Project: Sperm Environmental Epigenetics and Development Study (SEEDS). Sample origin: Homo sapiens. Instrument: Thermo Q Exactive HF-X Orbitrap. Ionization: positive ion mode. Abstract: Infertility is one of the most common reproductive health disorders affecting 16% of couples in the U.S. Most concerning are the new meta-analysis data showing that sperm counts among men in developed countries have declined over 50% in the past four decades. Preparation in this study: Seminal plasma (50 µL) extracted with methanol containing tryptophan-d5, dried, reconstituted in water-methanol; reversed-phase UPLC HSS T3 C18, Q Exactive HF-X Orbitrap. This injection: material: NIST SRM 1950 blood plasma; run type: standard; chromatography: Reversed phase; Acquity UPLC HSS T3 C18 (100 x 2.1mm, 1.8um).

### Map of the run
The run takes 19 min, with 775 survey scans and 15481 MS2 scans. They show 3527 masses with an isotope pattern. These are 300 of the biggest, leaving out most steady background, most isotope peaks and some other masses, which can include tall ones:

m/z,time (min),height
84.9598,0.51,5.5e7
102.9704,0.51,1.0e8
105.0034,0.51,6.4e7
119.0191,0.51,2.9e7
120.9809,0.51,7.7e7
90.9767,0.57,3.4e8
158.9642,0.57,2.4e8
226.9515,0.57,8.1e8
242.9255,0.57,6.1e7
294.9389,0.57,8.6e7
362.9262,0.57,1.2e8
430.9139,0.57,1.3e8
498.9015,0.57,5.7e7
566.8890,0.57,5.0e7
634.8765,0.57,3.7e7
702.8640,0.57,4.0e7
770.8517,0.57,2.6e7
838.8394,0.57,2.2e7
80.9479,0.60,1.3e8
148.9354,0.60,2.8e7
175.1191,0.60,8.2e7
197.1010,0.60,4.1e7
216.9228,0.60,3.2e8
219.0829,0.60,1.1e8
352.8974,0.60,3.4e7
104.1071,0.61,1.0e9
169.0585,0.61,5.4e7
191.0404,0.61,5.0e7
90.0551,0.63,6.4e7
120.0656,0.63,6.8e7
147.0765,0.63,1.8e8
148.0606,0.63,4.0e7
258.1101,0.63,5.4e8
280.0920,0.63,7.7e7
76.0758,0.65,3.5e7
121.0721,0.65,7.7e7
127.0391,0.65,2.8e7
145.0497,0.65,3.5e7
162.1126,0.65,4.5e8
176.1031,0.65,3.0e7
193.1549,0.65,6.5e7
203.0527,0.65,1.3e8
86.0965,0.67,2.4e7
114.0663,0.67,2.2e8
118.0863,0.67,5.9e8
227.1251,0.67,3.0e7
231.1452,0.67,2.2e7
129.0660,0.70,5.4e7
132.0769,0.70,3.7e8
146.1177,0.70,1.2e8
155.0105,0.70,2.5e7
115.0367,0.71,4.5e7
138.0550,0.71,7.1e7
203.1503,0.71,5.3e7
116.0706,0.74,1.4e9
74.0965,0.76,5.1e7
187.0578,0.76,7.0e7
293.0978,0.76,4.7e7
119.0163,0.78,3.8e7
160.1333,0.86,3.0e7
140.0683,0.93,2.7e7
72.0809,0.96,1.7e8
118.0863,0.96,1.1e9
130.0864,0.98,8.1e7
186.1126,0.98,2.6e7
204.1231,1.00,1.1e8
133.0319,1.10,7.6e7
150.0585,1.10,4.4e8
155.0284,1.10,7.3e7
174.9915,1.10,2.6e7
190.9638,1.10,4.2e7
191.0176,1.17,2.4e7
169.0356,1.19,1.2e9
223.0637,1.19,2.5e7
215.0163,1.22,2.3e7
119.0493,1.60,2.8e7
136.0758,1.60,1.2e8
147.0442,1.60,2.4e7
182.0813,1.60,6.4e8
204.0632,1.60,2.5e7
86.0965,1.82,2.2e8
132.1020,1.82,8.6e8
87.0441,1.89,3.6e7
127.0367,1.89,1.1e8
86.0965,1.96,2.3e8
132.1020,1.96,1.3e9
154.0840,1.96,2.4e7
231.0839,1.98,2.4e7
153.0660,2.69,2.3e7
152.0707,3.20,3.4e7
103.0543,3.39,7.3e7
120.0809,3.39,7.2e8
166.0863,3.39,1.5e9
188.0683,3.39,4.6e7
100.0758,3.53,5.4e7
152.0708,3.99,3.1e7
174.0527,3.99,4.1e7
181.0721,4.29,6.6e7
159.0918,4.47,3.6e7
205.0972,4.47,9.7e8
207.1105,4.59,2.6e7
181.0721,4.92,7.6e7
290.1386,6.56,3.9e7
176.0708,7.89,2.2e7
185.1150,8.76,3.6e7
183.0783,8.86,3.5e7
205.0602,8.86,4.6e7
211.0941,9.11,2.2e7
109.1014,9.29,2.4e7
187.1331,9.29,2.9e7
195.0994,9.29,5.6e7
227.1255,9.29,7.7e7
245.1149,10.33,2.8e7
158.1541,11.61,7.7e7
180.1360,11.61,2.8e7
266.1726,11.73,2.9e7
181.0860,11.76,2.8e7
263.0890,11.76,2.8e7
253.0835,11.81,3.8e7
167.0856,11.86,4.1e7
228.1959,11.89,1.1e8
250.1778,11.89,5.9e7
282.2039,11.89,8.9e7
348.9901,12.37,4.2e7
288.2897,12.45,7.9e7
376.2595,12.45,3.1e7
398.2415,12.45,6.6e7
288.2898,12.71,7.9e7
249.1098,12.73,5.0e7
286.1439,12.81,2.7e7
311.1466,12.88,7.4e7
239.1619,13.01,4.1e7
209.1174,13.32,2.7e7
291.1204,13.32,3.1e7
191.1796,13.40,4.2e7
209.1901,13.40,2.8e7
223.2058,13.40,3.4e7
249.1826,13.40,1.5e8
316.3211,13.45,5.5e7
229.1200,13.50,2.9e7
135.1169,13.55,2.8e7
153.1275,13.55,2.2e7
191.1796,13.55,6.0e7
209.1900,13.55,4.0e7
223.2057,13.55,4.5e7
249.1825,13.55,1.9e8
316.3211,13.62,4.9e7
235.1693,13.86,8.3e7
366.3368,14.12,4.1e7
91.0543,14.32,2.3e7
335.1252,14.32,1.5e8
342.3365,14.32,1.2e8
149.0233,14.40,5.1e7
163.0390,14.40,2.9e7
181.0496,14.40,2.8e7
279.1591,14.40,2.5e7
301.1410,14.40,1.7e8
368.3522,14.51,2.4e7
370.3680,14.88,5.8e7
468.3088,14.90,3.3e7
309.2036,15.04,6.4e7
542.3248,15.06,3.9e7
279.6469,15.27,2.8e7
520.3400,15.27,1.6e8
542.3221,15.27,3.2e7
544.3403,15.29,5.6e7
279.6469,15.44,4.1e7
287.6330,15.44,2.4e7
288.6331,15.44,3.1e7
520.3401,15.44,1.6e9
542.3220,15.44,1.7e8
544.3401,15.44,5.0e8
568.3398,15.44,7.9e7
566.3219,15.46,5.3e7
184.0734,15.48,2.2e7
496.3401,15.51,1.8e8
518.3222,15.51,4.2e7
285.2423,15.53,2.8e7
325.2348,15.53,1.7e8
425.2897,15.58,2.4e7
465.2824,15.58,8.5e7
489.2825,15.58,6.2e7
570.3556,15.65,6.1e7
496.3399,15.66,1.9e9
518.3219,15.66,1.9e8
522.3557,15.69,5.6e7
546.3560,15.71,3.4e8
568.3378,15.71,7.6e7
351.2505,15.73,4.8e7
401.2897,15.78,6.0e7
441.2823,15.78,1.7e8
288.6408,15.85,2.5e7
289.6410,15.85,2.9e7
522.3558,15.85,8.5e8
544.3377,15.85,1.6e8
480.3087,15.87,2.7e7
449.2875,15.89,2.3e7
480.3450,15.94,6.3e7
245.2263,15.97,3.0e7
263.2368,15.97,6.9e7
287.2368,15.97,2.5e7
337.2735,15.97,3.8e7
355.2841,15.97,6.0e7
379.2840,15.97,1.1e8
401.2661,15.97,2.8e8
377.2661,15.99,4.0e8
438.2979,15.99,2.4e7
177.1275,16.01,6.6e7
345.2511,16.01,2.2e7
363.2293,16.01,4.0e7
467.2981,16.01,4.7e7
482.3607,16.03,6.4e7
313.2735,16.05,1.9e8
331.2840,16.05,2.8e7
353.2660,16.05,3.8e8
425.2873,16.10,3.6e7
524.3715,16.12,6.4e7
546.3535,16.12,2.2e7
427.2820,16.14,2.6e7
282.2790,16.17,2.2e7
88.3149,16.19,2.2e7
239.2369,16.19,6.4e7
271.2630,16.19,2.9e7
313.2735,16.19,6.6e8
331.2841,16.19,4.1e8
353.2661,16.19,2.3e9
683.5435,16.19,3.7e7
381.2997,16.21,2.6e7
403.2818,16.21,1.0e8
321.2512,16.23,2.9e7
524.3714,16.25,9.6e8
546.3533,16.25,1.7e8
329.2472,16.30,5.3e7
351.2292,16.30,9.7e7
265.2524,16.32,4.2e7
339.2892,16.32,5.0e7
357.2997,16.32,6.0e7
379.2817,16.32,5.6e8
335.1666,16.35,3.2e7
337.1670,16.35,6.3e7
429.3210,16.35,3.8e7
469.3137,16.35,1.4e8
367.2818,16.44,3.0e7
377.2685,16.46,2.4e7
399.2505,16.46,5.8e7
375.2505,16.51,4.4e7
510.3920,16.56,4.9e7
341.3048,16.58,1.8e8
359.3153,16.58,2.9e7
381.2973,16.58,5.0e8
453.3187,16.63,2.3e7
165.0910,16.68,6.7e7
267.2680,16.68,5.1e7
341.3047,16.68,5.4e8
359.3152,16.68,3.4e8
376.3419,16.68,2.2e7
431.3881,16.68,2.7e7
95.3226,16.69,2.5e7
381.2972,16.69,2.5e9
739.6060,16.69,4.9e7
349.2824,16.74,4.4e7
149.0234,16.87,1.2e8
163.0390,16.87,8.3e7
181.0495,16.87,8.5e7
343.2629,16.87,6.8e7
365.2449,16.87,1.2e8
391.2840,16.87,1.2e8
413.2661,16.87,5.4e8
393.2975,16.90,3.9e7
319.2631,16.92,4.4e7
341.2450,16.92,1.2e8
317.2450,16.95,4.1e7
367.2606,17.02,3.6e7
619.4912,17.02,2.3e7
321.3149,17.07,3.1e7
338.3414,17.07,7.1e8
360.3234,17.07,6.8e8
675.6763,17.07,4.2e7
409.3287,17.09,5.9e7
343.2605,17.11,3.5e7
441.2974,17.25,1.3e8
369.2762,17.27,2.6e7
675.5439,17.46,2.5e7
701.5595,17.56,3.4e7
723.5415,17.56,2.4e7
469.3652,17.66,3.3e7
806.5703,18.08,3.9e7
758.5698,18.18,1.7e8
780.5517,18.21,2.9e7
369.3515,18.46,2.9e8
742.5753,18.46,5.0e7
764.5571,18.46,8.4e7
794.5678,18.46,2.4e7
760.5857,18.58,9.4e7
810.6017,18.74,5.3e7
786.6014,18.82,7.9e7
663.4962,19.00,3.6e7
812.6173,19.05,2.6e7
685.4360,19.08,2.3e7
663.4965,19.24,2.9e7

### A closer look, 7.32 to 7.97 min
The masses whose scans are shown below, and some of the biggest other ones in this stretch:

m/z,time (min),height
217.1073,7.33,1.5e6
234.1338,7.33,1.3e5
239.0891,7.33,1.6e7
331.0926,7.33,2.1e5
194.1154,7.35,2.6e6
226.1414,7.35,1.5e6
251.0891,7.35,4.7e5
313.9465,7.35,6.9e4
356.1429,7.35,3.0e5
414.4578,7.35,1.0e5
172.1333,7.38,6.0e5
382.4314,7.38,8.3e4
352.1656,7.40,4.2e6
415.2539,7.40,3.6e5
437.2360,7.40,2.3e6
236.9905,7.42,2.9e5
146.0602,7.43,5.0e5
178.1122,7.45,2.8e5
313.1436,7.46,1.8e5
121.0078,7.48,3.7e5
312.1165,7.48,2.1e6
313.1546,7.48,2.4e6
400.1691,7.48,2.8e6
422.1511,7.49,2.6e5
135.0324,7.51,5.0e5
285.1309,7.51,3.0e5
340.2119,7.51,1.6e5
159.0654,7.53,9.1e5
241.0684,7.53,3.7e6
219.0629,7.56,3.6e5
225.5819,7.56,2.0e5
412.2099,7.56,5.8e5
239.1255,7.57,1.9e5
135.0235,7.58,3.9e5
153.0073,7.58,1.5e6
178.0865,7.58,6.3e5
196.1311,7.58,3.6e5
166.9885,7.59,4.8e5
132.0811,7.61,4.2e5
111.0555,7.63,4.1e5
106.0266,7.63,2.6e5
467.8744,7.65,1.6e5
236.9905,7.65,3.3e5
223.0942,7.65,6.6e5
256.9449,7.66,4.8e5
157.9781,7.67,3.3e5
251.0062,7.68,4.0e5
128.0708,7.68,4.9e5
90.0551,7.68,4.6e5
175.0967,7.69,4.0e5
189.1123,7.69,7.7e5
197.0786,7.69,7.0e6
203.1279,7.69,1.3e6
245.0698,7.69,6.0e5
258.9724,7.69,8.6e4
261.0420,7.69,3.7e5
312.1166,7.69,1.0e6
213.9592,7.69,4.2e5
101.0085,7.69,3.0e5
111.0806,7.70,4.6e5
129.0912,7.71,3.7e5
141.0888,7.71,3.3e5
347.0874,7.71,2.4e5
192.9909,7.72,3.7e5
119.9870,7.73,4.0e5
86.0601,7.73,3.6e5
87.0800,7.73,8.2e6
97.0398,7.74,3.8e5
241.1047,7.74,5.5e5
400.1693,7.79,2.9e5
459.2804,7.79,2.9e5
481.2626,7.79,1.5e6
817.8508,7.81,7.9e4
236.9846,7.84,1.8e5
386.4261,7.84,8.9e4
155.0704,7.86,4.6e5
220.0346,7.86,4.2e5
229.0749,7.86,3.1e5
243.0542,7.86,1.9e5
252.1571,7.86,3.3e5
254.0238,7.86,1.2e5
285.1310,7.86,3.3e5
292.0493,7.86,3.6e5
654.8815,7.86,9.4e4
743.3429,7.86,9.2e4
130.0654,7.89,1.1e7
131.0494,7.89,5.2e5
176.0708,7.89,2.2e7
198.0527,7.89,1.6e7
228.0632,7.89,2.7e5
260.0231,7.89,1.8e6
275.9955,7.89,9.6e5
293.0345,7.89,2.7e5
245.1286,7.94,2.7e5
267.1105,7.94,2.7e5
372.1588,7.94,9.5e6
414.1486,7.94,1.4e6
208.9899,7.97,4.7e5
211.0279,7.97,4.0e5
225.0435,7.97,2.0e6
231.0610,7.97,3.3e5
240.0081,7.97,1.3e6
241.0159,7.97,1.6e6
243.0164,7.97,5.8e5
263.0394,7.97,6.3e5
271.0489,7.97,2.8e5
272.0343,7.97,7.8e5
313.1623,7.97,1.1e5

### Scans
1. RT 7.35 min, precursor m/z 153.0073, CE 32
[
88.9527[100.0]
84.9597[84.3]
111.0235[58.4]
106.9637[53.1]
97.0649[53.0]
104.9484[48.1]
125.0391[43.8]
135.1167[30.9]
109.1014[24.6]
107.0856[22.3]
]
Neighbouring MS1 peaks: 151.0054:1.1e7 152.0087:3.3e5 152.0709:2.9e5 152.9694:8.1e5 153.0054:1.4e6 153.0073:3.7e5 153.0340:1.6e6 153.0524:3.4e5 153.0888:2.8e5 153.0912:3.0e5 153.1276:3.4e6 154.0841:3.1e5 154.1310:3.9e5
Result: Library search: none. No confident formula. The spectrum may be mixed.

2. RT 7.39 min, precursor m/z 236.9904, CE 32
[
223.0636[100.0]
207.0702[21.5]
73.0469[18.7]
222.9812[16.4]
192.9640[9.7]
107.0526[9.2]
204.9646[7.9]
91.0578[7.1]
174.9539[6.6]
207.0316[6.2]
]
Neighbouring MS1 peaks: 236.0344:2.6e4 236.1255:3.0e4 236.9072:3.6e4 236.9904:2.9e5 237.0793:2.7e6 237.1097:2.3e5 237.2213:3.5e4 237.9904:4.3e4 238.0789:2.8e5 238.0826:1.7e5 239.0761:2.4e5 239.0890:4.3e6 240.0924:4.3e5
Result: Likely siloxane background ion. The spectrum may be mixed.

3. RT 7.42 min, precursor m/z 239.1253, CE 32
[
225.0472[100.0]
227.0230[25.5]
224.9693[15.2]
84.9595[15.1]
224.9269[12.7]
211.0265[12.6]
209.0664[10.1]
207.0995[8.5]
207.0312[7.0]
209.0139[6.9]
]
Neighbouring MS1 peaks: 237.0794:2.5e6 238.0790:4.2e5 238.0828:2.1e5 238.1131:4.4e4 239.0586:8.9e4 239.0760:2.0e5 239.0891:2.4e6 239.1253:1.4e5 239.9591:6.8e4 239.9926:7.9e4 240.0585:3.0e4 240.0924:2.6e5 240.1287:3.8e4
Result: Likely siloxane background ion. The spectrum may be mixed.

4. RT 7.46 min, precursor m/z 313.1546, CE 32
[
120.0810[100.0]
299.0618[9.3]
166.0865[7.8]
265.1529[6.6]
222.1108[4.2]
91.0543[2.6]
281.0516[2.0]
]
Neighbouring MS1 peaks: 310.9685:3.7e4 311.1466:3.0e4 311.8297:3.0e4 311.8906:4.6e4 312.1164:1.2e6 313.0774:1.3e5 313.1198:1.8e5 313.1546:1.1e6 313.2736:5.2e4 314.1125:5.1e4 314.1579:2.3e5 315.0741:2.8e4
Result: [M+H]+ of C18H20N2O3: Phe-Phe, NC(Cc1ccccc1)C(=O)NC(Cc1ccccc1)C(=O)O, or an isomer much like it. Class: Carboxylic acids and derivatives.
Peak assignments:
120.0810: C8H10N+
166.0865: C9H12NO2+

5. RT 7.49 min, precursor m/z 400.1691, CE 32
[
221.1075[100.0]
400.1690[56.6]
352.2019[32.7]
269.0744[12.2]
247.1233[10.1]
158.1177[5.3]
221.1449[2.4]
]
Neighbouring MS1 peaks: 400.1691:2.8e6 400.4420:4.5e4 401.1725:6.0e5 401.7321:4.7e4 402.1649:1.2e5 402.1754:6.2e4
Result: [M+H]+, C21H25N3O3S, [O-][S+]1c2ccccc2N=C(N2CCN(CCOCCO)CC2)c2ccccc21, Quetiapine Sulfoxide [level 2].
Peak assignments:
158.1177: C8H16NO2+
221.1075: C15H13N2+
247.1233: C17H15N2+
269.0744: C15H13N2OS+
352.2019: C21H26N3O2+ loss of OS
400.1690: C21H26N3O3S+ (precursor)

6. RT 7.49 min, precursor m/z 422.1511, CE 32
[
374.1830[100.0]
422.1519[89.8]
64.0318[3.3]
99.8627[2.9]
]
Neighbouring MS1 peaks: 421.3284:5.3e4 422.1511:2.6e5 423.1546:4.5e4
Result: Best structure, with high confidence: Quetiapine Sulfoxide, [O-][S+]1c2ccccc2N=C(N2CCN(CCOCCO)CC2)c2ccccc21 (C21H25N3O3S, [M+Na]+). Class: Benzothiazepines. This ion alone may not settle the call.
Peak assignments:
374.1830: C21H25N3NaO2+ loss of OS
422.1519: C21H25N3NaO3S+ (precursor)

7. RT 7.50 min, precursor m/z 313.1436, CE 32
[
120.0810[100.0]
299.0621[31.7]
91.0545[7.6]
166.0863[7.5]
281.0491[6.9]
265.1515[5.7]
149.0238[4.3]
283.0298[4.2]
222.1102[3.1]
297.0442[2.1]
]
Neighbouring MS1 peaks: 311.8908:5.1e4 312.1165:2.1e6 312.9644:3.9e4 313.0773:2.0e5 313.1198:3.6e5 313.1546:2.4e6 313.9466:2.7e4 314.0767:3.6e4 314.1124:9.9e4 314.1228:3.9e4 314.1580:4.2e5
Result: Likely siloxane background ion. A better scan would help confirm this. The spectrum may be mixed.

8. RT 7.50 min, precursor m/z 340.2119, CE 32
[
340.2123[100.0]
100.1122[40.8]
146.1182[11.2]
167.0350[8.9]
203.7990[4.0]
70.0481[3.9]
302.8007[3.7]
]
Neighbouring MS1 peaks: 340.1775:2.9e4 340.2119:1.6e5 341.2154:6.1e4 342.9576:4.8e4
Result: Composition C18H30NO5+; not identified further.
Peak assignments:
100.1122: C6H14N+
146.1182: C7H16NO2+
167.0350: C8H7O4+
340.2123: C18H30NO5+ (precursor)

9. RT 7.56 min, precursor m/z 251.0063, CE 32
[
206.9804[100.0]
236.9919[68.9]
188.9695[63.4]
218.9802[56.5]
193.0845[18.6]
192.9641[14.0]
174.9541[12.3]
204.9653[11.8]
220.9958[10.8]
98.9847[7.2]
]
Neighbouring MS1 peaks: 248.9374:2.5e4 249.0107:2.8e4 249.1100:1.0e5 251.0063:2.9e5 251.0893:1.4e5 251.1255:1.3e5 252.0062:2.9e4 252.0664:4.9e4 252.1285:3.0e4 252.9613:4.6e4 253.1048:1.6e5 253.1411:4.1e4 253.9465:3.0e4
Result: Likely inorganic or metal-containing ion.

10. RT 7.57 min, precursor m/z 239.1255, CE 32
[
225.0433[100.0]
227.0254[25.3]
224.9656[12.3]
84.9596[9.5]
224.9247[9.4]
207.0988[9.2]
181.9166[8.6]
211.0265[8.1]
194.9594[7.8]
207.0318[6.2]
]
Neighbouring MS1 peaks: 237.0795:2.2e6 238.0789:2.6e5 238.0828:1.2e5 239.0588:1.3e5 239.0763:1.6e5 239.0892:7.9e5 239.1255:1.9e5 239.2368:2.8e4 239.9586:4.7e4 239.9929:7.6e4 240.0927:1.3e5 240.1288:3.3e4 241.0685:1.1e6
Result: Likely siloxane background ion. The spectrum may be mixed.

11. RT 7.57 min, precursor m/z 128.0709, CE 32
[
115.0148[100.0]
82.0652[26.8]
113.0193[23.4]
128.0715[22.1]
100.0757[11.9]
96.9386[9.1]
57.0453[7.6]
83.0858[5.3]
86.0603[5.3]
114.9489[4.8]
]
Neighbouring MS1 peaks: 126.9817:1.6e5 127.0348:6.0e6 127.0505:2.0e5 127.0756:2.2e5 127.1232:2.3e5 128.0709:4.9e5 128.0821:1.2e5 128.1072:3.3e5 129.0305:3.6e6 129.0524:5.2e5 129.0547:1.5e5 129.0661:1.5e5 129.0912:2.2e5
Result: Composition C6H10NO2+; not identified further. A better scan would help confirm this. Some main peaks are unassigned, so the spectrum may be mixed. The spectrum may be mixed.

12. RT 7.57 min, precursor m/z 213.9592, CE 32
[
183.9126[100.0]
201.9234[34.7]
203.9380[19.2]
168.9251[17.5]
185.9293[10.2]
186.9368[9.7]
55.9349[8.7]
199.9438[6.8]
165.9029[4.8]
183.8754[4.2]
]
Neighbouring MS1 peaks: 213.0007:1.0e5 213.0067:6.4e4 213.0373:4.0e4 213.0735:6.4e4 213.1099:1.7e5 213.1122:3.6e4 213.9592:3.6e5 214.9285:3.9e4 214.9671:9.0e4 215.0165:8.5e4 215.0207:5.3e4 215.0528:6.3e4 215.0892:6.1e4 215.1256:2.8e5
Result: Likely inorganic or metal-containing ion.

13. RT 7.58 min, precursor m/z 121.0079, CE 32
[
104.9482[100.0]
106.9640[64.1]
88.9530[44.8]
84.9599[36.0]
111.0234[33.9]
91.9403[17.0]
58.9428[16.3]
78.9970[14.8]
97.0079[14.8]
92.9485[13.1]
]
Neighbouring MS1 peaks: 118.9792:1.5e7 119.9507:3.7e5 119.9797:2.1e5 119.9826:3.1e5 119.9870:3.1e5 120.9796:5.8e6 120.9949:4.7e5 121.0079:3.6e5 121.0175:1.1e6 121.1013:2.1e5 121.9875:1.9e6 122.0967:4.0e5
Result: Likely inorganic or metal-containing ion. The spectrum may be mixed.

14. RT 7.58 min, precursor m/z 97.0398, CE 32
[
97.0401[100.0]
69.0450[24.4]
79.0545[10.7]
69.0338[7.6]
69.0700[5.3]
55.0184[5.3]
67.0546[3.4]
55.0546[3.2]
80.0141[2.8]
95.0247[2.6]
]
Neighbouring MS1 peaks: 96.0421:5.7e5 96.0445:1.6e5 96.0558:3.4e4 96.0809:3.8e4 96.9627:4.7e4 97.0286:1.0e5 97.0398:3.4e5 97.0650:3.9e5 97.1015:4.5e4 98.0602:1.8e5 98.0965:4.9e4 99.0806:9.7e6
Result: Ion C4H5N2O+, likely [M+H]+ of C4H4N2O; structure open. The spectrum may be mixed.

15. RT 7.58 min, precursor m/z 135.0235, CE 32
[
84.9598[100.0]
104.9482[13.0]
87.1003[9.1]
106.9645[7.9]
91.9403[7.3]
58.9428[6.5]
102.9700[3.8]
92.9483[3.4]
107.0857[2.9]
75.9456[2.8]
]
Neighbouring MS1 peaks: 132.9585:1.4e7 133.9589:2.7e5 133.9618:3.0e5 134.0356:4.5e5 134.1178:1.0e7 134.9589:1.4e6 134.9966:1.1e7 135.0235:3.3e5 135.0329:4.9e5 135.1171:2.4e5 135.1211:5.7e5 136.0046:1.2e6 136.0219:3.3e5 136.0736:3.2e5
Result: Likely inorganic or metal-containing ion. The spectrum may be mixed.

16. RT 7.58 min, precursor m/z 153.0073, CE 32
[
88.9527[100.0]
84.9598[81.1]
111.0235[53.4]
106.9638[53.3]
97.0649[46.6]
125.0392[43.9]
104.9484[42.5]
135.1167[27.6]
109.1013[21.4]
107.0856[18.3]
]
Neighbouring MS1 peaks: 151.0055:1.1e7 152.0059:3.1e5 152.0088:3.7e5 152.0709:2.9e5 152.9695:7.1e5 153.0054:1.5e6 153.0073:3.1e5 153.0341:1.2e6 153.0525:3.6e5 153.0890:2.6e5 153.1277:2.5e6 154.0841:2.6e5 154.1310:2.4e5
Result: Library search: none. No confident formula. The spectrum may be mixed.

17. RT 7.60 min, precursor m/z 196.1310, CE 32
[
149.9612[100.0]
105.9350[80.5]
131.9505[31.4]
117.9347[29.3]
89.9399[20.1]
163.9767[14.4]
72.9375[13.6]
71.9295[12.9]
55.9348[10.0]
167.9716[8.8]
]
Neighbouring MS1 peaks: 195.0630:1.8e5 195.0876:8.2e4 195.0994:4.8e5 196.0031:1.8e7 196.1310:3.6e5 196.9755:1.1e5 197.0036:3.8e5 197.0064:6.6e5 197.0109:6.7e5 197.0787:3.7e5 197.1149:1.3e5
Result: Likely inorganic or metal-containing ion. The spectrum may be mixed.

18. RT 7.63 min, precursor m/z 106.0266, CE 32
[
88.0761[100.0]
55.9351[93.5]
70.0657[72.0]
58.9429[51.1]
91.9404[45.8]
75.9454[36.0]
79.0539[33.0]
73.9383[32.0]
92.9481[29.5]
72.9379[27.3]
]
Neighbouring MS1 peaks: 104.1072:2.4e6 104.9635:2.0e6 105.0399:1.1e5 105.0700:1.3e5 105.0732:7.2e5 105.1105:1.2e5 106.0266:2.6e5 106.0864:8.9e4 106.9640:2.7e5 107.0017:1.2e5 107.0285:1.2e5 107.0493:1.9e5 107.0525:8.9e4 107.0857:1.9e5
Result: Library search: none. No confident formula.

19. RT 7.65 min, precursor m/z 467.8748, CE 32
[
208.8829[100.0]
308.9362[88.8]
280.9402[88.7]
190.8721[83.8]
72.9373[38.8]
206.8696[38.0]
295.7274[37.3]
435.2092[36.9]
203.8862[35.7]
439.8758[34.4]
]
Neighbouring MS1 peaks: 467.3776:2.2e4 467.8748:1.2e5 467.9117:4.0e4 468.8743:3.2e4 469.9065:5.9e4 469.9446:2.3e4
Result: Likely inorganic or metal-containing ion.

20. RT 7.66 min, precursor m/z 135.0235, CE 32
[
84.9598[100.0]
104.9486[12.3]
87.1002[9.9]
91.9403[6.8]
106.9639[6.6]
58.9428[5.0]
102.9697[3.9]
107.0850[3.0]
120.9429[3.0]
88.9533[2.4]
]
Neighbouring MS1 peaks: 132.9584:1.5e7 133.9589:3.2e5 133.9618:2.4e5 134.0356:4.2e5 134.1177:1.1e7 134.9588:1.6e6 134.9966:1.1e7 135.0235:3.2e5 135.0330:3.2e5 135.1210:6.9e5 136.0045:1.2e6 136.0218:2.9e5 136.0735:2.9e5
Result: Likely inorganic or metal-containing ion. The spectrum may be mixed.

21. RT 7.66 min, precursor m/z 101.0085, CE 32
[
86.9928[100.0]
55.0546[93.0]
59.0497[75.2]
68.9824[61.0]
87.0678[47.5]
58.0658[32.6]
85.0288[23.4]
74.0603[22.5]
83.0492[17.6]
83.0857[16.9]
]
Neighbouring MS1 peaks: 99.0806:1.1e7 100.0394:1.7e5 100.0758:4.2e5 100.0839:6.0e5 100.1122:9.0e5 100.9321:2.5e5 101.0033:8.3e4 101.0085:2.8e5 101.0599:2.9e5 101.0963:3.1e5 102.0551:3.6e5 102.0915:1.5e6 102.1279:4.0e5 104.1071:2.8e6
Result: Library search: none. No confident formula. Losses from the precursor: CH4O to 68.9824. The spectrum may be mixed.

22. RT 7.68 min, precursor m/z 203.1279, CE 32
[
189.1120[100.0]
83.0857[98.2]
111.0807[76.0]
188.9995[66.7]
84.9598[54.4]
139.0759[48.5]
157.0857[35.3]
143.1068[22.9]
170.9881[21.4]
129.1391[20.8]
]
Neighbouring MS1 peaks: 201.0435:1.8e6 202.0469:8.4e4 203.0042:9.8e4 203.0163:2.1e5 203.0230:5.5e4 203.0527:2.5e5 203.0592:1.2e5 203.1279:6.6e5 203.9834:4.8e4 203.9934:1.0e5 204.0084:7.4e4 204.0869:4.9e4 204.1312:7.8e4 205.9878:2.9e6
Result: Ion C10H19O4+, likely [M+H]+ of C10H18O4; structure open.
Peak assignments:
83.0857: C6H11+
111.0807: C7H11O+ loss of C3H8O3
139.0759: C8H11O2+
143.1068: C8H15O2+ loss of C2H4O2
157.0857: C8H13O3+ loss of C2H6O
189.1120: C9H17O4+ loss of CH2

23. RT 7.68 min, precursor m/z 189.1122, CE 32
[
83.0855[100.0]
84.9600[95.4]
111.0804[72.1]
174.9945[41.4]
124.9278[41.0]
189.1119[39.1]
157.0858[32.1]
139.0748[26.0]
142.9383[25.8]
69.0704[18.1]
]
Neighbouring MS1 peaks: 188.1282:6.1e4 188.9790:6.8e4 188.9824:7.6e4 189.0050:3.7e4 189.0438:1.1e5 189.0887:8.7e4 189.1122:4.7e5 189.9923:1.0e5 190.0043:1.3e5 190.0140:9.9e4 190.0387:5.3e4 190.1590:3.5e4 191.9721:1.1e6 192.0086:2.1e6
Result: Composition C9H17O4+; not identified further. May be an in-source fragment.
Peak assignments:
69.0704: C5H9+
83.0855: C6H11+
111.0804: C7H11O+ loss of C2H6O3
139.0748: C8H11O2+
157.0858: C8H13O3+ loss of CH4O
189.1119: C9H17O4+ (precursor)

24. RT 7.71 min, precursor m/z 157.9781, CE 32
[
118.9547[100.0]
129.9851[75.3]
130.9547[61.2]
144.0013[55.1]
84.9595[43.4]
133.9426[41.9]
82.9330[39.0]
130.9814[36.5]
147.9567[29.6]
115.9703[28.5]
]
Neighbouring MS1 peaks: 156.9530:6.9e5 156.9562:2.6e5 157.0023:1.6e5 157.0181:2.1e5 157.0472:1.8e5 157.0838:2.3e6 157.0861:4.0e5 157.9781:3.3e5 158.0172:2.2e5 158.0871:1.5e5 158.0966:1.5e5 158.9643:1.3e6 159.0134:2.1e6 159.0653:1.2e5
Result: Likely inorganic or metal-containing ion. The spectrum may be mixed.

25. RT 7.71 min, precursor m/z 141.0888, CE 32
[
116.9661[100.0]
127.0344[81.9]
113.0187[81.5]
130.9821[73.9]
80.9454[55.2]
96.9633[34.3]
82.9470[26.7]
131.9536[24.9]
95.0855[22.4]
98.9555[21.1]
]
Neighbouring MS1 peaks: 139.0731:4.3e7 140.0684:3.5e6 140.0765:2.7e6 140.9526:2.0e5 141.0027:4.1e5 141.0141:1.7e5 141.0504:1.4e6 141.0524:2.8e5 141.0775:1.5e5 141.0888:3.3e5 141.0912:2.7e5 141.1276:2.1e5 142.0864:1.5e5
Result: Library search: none. No confident formula. The spectrum may be mixed.

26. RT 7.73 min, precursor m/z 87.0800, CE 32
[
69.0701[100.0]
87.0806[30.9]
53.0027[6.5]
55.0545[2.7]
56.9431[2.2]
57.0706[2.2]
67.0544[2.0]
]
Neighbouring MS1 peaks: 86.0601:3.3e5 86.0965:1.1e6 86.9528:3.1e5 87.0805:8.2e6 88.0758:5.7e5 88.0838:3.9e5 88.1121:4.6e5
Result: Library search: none. No confident formula. Losses from the precursor: H2O to 69.0701. Small ions: 69.0701 C5H9+.

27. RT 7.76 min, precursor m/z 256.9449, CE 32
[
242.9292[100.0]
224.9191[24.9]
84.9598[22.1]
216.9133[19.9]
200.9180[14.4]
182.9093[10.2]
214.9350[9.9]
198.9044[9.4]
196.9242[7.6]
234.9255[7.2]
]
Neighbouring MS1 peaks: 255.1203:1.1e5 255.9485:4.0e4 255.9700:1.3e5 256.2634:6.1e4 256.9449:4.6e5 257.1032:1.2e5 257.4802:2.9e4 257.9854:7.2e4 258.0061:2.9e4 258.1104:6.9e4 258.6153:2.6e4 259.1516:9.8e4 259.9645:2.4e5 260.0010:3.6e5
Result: Likely inorganic or metal-containing ion.

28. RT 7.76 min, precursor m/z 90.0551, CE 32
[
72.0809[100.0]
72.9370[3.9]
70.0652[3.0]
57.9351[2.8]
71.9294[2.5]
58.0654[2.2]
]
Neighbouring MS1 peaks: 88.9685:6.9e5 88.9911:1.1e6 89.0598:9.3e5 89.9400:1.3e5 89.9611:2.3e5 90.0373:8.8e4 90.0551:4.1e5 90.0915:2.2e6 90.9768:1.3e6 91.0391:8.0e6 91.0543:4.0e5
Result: Tentative composition C3H8NO2+. Some main peaks are unassigned, so the spectrum may be mixed. The spectrum may be mixed.

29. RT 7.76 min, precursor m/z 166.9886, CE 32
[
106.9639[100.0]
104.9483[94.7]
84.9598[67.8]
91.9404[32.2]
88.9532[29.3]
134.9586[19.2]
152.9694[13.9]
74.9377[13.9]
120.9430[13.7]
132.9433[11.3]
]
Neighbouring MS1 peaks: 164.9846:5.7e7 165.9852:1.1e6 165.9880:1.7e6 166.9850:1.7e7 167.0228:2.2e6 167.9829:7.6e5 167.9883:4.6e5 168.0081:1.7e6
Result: Likely inorganic or metal-containing ion. The spectrum may be mixed.

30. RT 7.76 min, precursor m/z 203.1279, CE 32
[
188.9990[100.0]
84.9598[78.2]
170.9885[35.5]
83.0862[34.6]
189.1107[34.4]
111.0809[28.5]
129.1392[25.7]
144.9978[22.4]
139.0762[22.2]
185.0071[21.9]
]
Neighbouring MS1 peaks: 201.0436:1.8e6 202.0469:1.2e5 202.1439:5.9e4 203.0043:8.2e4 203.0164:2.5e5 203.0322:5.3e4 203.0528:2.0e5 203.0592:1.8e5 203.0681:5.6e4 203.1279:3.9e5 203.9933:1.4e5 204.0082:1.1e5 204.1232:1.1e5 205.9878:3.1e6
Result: Composition C10H19O4+; not identified further. A better scan would help confirm this. Some main peaks are unassigned, so the spectrum may be mixed. The spectrum may be mixed.

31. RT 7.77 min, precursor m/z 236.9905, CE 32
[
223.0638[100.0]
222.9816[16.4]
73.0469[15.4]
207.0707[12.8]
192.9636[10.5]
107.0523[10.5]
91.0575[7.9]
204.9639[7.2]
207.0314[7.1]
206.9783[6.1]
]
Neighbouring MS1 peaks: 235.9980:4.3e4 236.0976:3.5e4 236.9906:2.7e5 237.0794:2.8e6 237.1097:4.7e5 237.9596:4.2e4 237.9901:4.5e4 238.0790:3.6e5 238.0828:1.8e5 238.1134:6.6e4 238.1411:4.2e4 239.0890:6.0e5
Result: Likely siloxane background ion. The spectrum may be mixed.

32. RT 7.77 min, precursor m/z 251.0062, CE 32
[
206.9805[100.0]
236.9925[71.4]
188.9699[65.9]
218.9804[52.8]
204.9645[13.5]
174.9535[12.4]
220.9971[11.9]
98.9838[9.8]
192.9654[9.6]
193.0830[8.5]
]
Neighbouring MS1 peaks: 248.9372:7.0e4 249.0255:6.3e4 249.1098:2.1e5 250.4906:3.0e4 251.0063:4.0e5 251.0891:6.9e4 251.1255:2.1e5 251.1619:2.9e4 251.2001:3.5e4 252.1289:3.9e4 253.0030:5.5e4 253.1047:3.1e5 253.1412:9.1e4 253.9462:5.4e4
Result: Likely inorganic or metal-containing ion.

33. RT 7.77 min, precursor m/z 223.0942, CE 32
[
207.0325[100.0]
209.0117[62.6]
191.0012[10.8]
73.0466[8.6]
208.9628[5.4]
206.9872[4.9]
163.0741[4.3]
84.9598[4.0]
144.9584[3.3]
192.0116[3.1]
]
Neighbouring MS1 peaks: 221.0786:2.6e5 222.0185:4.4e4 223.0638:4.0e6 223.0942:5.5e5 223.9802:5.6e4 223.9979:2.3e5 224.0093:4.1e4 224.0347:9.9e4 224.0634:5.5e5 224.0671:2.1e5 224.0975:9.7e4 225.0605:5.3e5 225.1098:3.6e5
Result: Likely siloxane background ion. The spectrum may be mixed.

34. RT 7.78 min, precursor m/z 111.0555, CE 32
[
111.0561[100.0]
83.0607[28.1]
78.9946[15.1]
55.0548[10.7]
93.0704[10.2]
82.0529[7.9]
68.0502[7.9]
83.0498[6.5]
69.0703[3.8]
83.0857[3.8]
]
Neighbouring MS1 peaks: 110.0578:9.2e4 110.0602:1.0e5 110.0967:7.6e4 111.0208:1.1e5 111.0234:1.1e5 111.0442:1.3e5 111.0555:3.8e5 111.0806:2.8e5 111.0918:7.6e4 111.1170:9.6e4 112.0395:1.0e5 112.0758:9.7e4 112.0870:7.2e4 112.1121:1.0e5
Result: Ion C5H7N2O+, likely [M+H]+ of C5H6N2O; structure open. The spectrum may be mixed.
Peak assignments:
55.0548: C4H7+ loss of CN2O
68.0502: C4H6N+ loss of HNCO
83.0607: C4H7N2+ loss of CO
111.0561: C5H7N2O+ (precursor)
Possible structures for C5H6N2O [M+H]+ (probability):
0.44 Imidazole-4-acetaldehyde, O=CCc1c[nH]cn1
0.56 other

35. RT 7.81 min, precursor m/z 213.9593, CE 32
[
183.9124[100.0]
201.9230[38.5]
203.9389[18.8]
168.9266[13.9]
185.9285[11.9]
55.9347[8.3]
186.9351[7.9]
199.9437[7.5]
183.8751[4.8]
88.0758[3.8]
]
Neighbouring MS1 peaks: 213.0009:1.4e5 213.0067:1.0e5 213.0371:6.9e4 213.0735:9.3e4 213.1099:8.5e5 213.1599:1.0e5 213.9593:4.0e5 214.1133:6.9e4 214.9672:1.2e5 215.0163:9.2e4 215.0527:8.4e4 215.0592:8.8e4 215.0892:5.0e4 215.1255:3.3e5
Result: Likely inorganic or metal-containing ion.

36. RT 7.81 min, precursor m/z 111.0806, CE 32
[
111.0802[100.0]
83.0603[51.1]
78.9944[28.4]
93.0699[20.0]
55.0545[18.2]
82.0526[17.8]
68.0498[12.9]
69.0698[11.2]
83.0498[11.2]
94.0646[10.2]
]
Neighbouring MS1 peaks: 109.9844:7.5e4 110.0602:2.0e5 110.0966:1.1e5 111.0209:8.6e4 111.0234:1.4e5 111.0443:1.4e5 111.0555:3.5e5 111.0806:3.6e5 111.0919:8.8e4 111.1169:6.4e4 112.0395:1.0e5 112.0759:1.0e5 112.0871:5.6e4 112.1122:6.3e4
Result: Ion C7H11O+, likely [M+H]+ of C7H10O; structure open. The spectrum may be mixed.

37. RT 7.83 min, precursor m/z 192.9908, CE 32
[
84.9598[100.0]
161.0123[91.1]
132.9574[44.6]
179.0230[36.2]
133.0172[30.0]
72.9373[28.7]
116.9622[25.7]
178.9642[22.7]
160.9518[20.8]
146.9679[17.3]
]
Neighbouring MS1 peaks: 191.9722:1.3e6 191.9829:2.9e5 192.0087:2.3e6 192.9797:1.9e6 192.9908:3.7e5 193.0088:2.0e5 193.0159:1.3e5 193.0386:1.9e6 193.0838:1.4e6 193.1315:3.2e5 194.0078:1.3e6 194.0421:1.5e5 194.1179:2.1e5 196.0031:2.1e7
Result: Likely inorganic or metal-containing ion. The spectrum may be mixed.

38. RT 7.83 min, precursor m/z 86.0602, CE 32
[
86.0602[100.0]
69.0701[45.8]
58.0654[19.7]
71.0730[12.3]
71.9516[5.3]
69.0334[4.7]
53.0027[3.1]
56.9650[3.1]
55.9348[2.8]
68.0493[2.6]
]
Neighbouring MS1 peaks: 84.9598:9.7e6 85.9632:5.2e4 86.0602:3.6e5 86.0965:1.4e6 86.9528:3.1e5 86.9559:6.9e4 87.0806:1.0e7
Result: Ion C4H8NO+, likely [M+H]+ of C4H7NO; structure open. The spectrum may be mixed.

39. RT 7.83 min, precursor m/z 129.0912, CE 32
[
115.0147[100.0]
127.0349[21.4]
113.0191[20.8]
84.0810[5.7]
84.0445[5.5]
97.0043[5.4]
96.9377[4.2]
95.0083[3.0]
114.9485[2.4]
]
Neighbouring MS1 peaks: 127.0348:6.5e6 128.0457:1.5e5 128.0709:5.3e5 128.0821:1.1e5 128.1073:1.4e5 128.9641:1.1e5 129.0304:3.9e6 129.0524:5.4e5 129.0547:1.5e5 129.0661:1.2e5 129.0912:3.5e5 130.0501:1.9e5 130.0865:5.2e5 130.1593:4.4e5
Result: Tentative composition C7H13O2+. Some main peaks are unassigned, so the spectrum may be mixed. The spectrum may be mixed.

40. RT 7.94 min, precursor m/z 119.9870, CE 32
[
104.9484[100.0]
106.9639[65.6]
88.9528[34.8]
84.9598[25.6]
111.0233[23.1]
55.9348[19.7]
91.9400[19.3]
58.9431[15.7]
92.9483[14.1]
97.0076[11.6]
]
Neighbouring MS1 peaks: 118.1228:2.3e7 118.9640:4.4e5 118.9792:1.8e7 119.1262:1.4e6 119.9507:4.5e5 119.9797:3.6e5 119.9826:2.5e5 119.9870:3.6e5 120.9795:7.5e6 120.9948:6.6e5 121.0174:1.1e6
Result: Likely inorganic or metal-containing ion. The spectrum may be mixed.

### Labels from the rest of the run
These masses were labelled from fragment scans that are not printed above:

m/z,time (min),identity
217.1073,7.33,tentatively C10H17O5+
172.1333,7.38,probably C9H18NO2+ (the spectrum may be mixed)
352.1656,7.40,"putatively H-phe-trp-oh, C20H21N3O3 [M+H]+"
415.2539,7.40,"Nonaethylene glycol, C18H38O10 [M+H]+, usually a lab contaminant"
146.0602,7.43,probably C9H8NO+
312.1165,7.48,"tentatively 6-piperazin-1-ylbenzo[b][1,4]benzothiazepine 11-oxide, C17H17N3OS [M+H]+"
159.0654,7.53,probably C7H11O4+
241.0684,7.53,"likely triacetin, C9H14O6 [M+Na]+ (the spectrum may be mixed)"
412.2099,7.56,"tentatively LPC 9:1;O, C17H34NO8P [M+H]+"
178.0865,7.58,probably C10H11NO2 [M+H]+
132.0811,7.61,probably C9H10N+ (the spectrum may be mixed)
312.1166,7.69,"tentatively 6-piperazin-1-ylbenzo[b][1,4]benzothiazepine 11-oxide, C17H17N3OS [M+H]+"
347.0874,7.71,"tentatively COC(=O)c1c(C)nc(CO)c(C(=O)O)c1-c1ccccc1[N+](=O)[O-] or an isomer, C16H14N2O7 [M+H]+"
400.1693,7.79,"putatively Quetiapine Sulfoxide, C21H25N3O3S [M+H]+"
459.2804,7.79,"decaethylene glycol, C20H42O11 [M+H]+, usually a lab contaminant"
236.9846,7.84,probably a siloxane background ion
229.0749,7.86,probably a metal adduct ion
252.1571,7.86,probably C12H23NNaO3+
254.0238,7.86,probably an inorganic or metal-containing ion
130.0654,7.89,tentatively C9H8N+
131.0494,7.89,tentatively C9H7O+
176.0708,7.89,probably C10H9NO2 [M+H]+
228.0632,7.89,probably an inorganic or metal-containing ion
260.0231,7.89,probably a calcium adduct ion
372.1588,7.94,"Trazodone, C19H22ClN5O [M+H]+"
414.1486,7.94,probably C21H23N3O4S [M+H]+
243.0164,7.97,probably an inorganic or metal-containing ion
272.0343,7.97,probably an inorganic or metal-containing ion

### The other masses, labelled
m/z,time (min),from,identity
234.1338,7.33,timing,probably [M+NH4]+ of the molecule that gives 217.1073 (tentatively C10H16O5)
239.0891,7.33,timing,probably [M+Na]+ of the molecule that gives 217.1073 (tentatively C10H16O5)
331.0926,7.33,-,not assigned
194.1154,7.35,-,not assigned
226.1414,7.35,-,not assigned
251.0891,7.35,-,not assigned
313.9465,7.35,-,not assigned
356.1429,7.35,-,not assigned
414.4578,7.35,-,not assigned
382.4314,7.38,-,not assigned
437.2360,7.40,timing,"probably [M+Na]+ of the molecule that gives 415.2539 (Nonaethylene glycol), usually a lab contaminant"
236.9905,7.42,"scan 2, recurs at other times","probably a siloxane background ion (perhaps background, or a peak's tail)"
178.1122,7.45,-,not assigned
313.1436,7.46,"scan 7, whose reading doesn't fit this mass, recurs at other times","not assigned (perhaps background, or a peak's tail)"
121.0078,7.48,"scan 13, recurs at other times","probably an inorganic or metal-containing ion (perhaps background, or a peak's tail)"
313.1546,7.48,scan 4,"Phe-Phe or an isomer, C18H20N2O3 [M+H]+"
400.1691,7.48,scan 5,"putatively Quetiapine Sulfoxide, C21H25N3O3S [M+H]+"
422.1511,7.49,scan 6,"likely Quetiapine Sulfoxide, C21H25N3O3S [M+Na]+"
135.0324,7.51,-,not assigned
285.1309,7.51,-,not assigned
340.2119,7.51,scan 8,C18H30NO5+
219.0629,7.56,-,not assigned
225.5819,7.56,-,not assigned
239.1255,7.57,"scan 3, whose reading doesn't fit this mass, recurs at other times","not assigned (perhaps background, or a peak's tail)"
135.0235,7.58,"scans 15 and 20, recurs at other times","probably an inorganic or metal-containing ion (perhaps background, or a peak's tail)"
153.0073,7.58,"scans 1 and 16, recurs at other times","not assigned (perhaps background, or a peak's tail)"
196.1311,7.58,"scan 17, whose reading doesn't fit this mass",not assigned
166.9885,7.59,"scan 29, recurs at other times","probably an inorganic or metal-containing ion (perhaps background, or a peak's tail)"
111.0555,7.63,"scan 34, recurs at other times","probably C5H6N2O [M+H]+ (the spectrum may be mixed) (perhaps background, or a peak's tail)"
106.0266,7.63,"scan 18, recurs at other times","not assigned (perhaps background, or a peak's tail)"
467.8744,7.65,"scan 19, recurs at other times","probably an inorganic or metal-containing ion (perhaps background, or a peak's tail)"
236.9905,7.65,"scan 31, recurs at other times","probably a siloxane background ion (perhaps background, or a peak's tail)"
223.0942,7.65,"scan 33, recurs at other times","probably a siloxane background ion (perhaps background, or a peak's tail)"
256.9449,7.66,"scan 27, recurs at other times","probably an inorganic or metal-containing ion (perhaps background, or a peak's tail)"
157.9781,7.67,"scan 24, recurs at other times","probably an inorganic or metal-containing ion (perhaps background, or a peak's tail)"
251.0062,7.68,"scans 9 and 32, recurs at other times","probably an inorganic or metal-containing ion (perhaps background, or a peak's tail)"
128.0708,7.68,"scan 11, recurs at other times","probably C6H10NO2+ (the spectrum may be mixed) (perhaps background, or a peak's tail)"
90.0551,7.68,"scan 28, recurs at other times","tentatively C3H8NO2+ (the spectrum may be mixed) (perhaps background, or a peak's tail)"
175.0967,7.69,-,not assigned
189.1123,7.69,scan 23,C9H17O4+
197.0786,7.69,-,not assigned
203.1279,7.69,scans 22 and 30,probably C10H18O4 [M+H]+
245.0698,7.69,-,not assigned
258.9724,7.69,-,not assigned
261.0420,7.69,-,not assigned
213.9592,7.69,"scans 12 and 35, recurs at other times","probably an inorganic or metal-containing ion (perhaps background, or a peak's tail)"
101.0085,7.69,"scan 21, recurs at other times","not assigned (perhaps background, or a peak's tail)"
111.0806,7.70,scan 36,probably C7H10O [M+H]+ (the spectrum may be mixed)
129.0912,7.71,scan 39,tentatively C7H13O2+ (the spectrum may be mixed)
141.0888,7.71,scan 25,not assigned
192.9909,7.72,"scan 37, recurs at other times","probably an inorganic or metal-containing ion (perhaps background, or a peak's tail)"
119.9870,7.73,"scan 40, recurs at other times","probably an inorganic or metal-containing ion (perhaps background, or a peak's tail)"
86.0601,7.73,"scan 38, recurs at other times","probably C4H7NO [M+H]+ (the spectrum may be mixed) (perhaps background, or a peak's tail)"
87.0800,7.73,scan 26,not assigned
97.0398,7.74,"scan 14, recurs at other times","probably C4H4N2O [M+H]+ (the spectrum may be mixed) (perhaps background, or a peak's tail)"
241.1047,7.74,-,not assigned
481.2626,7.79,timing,"probably [M+Na]+ of the molecule that gives 459.2804 (decaethylene glycol), usually a lab contaminant"
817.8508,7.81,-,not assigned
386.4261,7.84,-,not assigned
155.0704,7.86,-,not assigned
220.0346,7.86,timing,probably [M+2Na-H]+ of the molecule that gives 176.0708 (C10H9NO2)
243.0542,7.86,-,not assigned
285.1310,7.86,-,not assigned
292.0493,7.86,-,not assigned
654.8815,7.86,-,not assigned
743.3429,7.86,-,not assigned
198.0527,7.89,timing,probably [M+Na]+ of the molecule that gives 176.0708 (C10H9NO2)
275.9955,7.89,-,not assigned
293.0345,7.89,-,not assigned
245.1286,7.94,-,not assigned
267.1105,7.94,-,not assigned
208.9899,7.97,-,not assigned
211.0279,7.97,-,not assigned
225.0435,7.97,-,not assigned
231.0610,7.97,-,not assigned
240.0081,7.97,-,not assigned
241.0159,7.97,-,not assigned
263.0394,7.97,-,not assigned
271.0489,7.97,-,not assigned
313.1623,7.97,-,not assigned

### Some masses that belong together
- At 7.33 min, 3 masses probably come from one molecule, C10H16O5: 217.1073 [M+H]+, 239.0891 [M+Na]+ and 234.1338 [M+NH4]+.
- At 7.40 min, 2 masses probably come from one molecule, Nonaethylene glycol (C18H38O10), usually a lab contaminant: 415.2539 [M+H]+ and 437.2360 [M+Na]+.
- At 7.79 min, 2 masses probably come from one molecule, decaethylene glycol (C20H42O11), usually a lab contaminant: 459.2804 [M+H]+ and 481.2626 [M+Na]+.
- At 7.89 min, 3 masses probably come from one molecule, C10H9NO2: 176.0708 [M+H]+, 198.0527 [M+Na]+ and 220.0346 [M+2Na-H]+.